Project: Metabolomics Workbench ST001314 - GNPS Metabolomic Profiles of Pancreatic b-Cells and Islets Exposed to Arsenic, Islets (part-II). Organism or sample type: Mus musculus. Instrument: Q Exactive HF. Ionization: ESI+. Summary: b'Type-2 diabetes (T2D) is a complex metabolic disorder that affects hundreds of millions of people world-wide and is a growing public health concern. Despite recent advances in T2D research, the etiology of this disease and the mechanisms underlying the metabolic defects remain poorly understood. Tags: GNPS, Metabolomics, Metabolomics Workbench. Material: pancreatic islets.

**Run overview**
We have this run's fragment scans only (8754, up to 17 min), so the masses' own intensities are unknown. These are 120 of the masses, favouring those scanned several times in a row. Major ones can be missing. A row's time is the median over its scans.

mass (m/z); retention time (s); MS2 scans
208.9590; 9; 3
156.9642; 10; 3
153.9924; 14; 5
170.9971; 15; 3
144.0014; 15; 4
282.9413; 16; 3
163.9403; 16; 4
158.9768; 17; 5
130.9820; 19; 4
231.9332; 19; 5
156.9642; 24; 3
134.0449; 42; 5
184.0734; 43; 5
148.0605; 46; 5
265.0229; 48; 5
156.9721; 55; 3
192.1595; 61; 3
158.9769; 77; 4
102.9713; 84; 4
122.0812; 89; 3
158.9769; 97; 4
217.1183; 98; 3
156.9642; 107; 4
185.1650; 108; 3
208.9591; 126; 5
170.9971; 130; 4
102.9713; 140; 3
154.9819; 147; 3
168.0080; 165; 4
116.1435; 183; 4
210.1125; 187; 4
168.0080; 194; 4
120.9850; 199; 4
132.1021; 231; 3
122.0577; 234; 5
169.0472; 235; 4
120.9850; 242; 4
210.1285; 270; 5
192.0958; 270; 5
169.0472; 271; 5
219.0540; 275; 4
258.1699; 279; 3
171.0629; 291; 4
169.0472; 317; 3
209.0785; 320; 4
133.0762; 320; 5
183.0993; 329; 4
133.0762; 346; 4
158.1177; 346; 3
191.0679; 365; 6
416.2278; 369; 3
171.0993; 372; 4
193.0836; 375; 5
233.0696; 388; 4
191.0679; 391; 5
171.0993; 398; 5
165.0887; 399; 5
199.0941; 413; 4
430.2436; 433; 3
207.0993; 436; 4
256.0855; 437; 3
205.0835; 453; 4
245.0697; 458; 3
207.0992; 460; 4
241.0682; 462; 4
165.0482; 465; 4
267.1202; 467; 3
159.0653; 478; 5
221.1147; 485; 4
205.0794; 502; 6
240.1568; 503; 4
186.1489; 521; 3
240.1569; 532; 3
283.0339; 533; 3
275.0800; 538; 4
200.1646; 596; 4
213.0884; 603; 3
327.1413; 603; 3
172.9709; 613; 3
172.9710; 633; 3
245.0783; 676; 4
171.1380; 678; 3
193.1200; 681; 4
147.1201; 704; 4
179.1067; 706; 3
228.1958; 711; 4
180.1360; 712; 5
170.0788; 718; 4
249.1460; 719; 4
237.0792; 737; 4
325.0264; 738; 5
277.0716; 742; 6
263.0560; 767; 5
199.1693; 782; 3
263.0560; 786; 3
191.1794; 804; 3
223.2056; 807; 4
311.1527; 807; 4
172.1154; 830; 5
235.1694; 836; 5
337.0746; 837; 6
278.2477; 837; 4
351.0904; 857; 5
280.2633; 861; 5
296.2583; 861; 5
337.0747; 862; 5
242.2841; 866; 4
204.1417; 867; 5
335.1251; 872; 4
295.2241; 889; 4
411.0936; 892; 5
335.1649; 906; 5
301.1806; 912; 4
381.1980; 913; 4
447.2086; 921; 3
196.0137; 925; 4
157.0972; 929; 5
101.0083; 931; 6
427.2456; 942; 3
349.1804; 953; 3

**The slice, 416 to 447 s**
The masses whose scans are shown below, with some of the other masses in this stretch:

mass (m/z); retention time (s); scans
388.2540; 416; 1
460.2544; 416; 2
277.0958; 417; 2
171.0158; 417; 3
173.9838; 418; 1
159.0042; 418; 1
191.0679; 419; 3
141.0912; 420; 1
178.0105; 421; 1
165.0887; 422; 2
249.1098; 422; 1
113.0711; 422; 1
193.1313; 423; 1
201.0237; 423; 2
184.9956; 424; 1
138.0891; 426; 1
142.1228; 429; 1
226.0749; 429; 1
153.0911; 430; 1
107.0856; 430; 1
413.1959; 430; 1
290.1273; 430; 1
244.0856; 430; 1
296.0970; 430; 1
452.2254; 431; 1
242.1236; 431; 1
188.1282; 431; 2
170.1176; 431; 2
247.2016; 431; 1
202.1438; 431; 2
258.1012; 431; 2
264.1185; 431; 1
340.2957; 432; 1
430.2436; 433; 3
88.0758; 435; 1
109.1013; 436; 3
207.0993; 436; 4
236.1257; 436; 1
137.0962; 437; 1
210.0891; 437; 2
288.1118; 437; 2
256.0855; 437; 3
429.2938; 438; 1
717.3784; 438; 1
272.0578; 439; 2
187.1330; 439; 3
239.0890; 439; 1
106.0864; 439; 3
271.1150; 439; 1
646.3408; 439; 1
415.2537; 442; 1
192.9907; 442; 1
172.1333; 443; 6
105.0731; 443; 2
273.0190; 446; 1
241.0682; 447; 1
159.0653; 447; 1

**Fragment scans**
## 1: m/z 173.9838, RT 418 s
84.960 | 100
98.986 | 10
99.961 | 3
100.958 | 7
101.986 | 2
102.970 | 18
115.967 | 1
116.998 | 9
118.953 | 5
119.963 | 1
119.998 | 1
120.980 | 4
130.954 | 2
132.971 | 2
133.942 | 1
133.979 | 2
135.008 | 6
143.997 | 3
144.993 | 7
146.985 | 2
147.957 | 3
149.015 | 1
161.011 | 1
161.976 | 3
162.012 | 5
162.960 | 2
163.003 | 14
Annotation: Likely inorganic or metal-containing ion.

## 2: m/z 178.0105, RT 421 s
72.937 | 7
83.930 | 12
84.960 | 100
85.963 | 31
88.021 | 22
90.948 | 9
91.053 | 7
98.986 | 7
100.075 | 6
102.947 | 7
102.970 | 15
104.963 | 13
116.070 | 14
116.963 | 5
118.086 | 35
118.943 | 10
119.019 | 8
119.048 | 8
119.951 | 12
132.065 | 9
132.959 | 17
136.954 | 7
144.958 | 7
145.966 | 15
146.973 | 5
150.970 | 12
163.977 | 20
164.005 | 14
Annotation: Likely inorganic or metal-containing ion.

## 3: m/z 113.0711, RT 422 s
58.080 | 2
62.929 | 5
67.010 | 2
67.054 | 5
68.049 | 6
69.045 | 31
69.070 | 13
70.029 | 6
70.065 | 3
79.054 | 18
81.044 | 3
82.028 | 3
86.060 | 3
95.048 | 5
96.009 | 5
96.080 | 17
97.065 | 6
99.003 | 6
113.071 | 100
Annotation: Likely formula C5H8N2O ([M+H]+, ion C5H9N2O+).

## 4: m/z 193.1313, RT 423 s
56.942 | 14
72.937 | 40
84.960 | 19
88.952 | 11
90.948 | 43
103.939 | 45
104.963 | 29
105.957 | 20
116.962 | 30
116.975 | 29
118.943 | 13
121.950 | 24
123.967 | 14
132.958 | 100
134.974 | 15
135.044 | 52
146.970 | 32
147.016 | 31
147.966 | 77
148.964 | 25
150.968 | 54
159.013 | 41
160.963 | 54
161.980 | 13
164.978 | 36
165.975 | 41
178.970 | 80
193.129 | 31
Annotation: Likely inorganic or metal-containing ion.

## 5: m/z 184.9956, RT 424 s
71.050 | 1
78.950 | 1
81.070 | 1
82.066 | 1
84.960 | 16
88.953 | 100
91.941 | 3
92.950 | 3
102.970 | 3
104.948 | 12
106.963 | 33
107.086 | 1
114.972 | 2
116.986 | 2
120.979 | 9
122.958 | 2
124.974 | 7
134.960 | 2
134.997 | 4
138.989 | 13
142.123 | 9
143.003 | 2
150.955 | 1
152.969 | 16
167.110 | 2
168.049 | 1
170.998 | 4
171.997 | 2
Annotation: Likely inorganic or metal-containing ion.

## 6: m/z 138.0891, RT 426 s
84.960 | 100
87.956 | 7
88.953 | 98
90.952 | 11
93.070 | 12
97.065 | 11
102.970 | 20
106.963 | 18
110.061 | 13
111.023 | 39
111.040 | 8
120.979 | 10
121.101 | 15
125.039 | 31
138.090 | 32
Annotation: Composition C6H13NNaO+; not identified further. Another ion of the same compound would help confirm this. Much of the strong signal is not assigned to this ion.

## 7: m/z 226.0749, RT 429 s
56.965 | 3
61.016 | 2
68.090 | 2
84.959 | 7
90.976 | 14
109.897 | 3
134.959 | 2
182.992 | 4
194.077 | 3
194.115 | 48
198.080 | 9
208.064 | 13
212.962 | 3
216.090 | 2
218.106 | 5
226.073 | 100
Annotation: Mass differences fit H2O to 208.064, CO to 198.080. No formula scored well. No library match.

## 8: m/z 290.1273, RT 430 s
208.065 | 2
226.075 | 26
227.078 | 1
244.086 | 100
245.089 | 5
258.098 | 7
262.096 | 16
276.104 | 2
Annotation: Mass differences fit C2H4 to 262.096, C2H6O to 244.086. No formula scored well. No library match.

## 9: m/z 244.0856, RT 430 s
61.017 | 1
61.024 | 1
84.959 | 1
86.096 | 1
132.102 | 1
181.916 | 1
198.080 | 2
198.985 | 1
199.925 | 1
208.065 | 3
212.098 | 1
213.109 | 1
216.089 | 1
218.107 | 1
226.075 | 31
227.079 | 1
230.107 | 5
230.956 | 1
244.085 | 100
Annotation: Probably not a sample metabolite as such: calcium adduct ion, CaC9H18NO4+.

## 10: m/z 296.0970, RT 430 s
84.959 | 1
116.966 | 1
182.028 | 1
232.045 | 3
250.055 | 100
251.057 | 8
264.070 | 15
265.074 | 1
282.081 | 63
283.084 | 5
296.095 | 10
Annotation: Mass differences fit CH4O to 264.070, C2H6O to 250.055. No formula scored well. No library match.

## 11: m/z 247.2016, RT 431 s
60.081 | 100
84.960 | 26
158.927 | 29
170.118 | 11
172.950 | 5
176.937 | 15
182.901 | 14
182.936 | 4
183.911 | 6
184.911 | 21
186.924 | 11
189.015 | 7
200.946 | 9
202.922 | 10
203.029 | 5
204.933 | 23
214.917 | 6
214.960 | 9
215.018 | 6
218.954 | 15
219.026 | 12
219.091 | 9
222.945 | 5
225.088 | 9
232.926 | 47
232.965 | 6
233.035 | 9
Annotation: No formula scored well. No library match.

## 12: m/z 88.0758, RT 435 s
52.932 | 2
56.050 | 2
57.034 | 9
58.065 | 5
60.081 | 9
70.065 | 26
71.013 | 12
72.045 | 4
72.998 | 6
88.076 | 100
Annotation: Likely formula C4H9NO ([M+H]+, ion C4H10NO+).
Candidates for C4H9NO [M+H]+, with the chance of each:
0.31 Dimethylacetamide, CC(=O)N(C)C
0.06 Isobutyramide, CC(C)C(N)=O
0.63 none of these
Peak assignments:
56.050 C3H6N+ (CH4O lost)
57.034 C3H5O+ (CH5N lost)
58.065 C3H8N+ (CH2O lost)
60.081 C3H10N+ (CO lost)
70.065 C4H8N+ (H2O lost)
72.045 C3H6NO+ (CH4 lost)
88.076 C4H10NO+ precursor

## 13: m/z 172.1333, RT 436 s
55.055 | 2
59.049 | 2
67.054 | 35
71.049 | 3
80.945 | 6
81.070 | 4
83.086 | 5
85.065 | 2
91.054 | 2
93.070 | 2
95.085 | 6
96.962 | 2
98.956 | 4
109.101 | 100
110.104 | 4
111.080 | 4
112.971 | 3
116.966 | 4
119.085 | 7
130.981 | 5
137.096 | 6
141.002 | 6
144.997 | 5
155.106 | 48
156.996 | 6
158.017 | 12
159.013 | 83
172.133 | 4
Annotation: Likely formula C9H14O2 ([M+NH4]+, ion C9H18NO2+).
Peak assignments:
67.054 C5H7+
83.086 C6H11+ (C3H7NO2 lost)
95.085 C7H11+ (C2H7NO2 lost)
109.101 C8H13+ (CH5NO2 lost)
119.085 C9H11+ (2 H2O + NH3 lost)
137.096 C9H13O+ (H2O + NH3 lost)
155.106 C9H15O2+ (NH3 lost)
172.133 C9H18NO2+ precursor

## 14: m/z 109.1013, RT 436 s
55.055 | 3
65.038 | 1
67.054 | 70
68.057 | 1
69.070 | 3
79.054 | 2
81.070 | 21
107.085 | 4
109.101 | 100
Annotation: Composition C8H13+; not identified further.
Peak assignments:
55.055 C4H7+ (C4H6 lost)
67.054 C5H7+ (C3H6 lost)
81.070 C6H9+ (C2H4 lost)
109.101 C8H13+ precursor

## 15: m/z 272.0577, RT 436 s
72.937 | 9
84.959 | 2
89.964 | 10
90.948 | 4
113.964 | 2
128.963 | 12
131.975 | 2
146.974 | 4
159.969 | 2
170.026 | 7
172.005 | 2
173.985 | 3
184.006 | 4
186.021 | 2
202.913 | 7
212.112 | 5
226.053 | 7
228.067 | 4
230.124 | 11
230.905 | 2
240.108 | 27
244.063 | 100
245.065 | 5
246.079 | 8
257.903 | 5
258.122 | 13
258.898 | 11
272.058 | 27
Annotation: Probably not a sample metabolite as such: iron adduct ion, FeC10H18NO4+.

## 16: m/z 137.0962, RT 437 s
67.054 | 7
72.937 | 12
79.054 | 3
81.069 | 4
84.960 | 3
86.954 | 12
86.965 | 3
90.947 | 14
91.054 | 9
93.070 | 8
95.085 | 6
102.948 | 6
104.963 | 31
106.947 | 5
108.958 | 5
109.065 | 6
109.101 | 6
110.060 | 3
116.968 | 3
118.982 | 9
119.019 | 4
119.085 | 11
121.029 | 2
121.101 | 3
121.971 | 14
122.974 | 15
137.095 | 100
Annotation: Ion formula probably C9H13O+. The call may need more than this one scan.

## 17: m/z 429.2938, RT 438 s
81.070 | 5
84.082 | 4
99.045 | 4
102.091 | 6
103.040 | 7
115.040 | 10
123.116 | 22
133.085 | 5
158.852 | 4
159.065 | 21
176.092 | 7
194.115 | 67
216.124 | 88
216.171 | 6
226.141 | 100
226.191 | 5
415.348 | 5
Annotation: No formula scored well. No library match.

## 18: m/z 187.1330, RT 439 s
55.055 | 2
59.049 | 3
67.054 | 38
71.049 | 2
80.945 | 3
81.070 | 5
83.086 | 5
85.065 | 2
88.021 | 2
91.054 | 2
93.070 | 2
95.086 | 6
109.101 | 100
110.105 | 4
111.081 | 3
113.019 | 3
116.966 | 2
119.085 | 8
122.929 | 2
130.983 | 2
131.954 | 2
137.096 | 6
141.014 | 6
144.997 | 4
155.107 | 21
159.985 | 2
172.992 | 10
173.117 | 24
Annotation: Likely formula C10H18O3 ([M+H]+, ion C10H19O3+).
Candidates for C10H18O3 [M+H]+, with the chance of each:
0.17 Methyl 9-oxononanoate, COC(=O)CCCCCCCC=O
0.83 none of these
Peak assignments:
67.054 C5H7+
81.070 C6H9+
83.086 C6H11+
95.086 C7H11+ (C3H8O3 lost)
109.101 C8H13+ (C2H6O3 lost)
119.085 C9H11+
137.096 C9H13O+
155.107 C9H15O2+ (CH4O lost)
173.117 C9H17O3+ (CH2 lost)

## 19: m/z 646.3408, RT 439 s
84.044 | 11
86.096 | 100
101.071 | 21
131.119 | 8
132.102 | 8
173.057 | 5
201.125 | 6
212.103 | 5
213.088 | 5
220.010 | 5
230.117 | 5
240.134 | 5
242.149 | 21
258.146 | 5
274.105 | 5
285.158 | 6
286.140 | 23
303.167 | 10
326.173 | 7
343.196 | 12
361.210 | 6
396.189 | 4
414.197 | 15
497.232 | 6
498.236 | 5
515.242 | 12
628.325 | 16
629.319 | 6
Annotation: Likely formula C27H47N7O11 ([M+H]+, ion C27H48N7O11+).
Peak assignments:
84.044 C4H6NO+
86.096 C5H12N+
101.071 C4H9N2O+
131.119 C6H15N2O+
132.102 C6H14NO2+
173.057 C7H5N6+
212.103 C9H14N3O3+
213.088 C10H9N6+
230.117 C14H16NO2+
240.134 C11H18N3O3+
258.146 C12H16N7+
274.105 C11H12N7O2+
326.173 C16H20N7O+
343.196 C14H31O9+
498.236 C25H32N5O6+

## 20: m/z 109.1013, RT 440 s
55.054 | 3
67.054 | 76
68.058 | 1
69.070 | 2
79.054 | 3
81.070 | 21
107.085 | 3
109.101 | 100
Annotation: Composition C8H13+; not identified further.
Peak assignments:
55.054 C4H7+ (C4H6 lost)
67.054 C5H7+ (C3H6 lost)
79.054 C6H7+ (C2H6 lost)
81.070 C6H9+ (C2H4 lost)
109.101 C8H13+ precursor

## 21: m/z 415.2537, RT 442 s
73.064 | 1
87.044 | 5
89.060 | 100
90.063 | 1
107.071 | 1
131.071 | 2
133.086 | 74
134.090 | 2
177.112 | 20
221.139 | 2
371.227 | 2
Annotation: [M+H]+, C18H38O10, C(COCCOCCOCCOCCOCCO)OCCOCCOCCO, Nonaethylene glycol [level 2] A positional isomer or stereoisomer could give the same spectrum.
Peak assignments:
87.044 C4H7O2+
89.060 C4H9O2+ (*CCOCCO)
107.071 C4H11O3+ (*OCCOCCO)
131.071 C6H11O3+
133.086 C6H13O3+ (*CCOCCOCCO)
177.112 C8H17O4+ (*CCOCCOCCOCCO)
371.227 C16H35O9+ (C2H4O lost)

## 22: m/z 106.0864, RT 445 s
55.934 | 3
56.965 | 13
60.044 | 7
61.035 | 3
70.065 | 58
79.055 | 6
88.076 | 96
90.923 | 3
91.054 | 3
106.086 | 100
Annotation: Best structure, with high confidence: Diethanolamine, OCCNCCO (C4H11NO2, [M+H]+).
Candidates for C4H11NO2 [M+H]+, with the chance of each:
0.91 Diethanolamine, OCCNCCO
0.09 none of these
Peak assignments:
60.044 C2H6NO+ (C2H6O lost)
70.065 C4H8N+ (2 H2O lost)
88.076 C4H10NO+ (H2O lost)
106.086 C4H12NO2+ precursor

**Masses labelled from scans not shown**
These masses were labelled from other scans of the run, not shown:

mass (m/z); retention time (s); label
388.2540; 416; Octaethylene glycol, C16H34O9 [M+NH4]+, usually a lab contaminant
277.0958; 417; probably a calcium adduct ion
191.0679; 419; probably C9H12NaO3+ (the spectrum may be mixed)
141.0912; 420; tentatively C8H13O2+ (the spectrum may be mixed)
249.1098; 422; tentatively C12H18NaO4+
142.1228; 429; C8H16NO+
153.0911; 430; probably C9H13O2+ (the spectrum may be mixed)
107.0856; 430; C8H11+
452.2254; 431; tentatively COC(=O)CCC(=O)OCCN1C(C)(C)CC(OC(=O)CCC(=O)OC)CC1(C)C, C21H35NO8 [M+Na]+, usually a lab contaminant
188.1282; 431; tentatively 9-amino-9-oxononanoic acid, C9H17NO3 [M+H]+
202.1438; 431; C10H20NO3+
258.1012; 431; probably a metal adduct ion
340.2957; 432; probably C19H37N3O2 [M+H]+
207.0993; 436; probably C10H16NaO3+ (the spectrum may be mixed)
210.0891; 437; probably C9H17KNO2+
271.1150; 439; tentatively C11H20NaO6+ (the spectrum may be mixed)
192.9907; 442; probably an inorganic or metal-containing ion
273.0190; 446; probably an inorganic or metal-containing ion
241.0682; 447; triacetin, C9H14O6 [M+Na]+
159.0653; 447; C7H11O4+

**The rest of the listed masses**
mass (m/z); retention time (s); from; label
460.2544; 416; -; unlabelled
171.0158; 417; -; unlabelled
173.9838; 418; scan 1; probably an inorganic or metal-containing ion
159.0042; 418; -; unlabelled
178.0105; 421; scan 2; probably an inorganic or metal-containing ion
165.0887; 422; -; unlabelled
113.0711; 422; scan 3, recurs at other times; probably C5H8N2O [M+H]+ (perhaps background, or a peak's tail)
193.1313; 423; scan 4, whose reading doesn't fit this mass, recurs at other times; unlabelled (perhaps background, or a peak's tail)
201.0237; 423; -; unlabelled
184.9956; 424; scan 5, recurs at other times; probably an inorganic or metal-containing ion (perhaps background, or a peak's tail)
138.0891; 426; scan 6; probably C6H13NNaO+ (the spectrum may be mixed)
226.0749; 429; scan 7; unlabelled
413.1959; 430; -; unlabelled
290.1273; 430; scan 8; unlabelled
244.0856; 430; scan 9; probably a calcium adduct ion
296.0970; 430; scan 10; unlabelled
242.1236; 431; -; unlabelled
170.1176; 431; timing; probably [M+H-H2O]+ of the molecule that gives 188.1282 (tentatively 9-amino-9-oxononanoic acid)
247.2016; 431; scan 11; unlabelled
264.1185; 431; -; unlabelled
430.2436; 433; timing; probably [M+H]+ of the molecule that gives 452.2254 (C21H35NO8), usually a lab contaminant
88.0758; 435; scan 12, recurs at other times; probably C4H9NO [M+H]+ (perhaps background, or a peak's tail)
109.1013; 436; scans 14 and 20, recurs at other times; C8H13+ (perhaps background, or a peak's tail)
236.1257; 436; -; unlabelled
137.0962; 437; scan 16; tentatively C9H13O+
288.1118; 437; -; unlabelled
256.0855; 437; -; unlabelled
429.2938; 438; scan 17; unlabelled
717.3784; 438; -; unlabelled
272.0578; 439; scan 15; probably an iron adduct ion
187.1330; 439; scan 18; probably C10H18O3 [M+H]+
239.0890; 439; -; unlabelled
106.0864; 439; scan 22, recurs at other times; Diethanolamine, C4H11NO2 [M+H]+, usually a lab contaminant (perhaps background, or a peak's tail)
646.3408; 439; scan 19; probably C27H47N7O11 [M+H]+
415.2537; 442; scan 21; putatively Nonaethylene glycol, C18H38O10 [M+H]+, usually a lab contaminant
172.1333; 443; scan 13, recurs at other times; probably C9H14O2 [M+NH4]+ (perhaps background, or a peak's tail)
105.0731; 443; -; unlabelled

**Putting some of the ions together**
- At 431 s, 2 masses probably come from one molecule, tentatively COC(=O)CCC(=O)OCCN1C(C)(C)CC(OC(=O)CCC(=O)OC)CC1(C)C (C21H35NO8), usually a lab contaminant: 452.2254 [M+Na]+ and 430.2436 [M+H]+.
- At 431 s, 2 masses probably come from one molecule, tentatively 9-amino-9-oxononanoic acid (C9H17NO3): 188.1282 [M+H]+ and 170.1176 [M+H-H2O]+.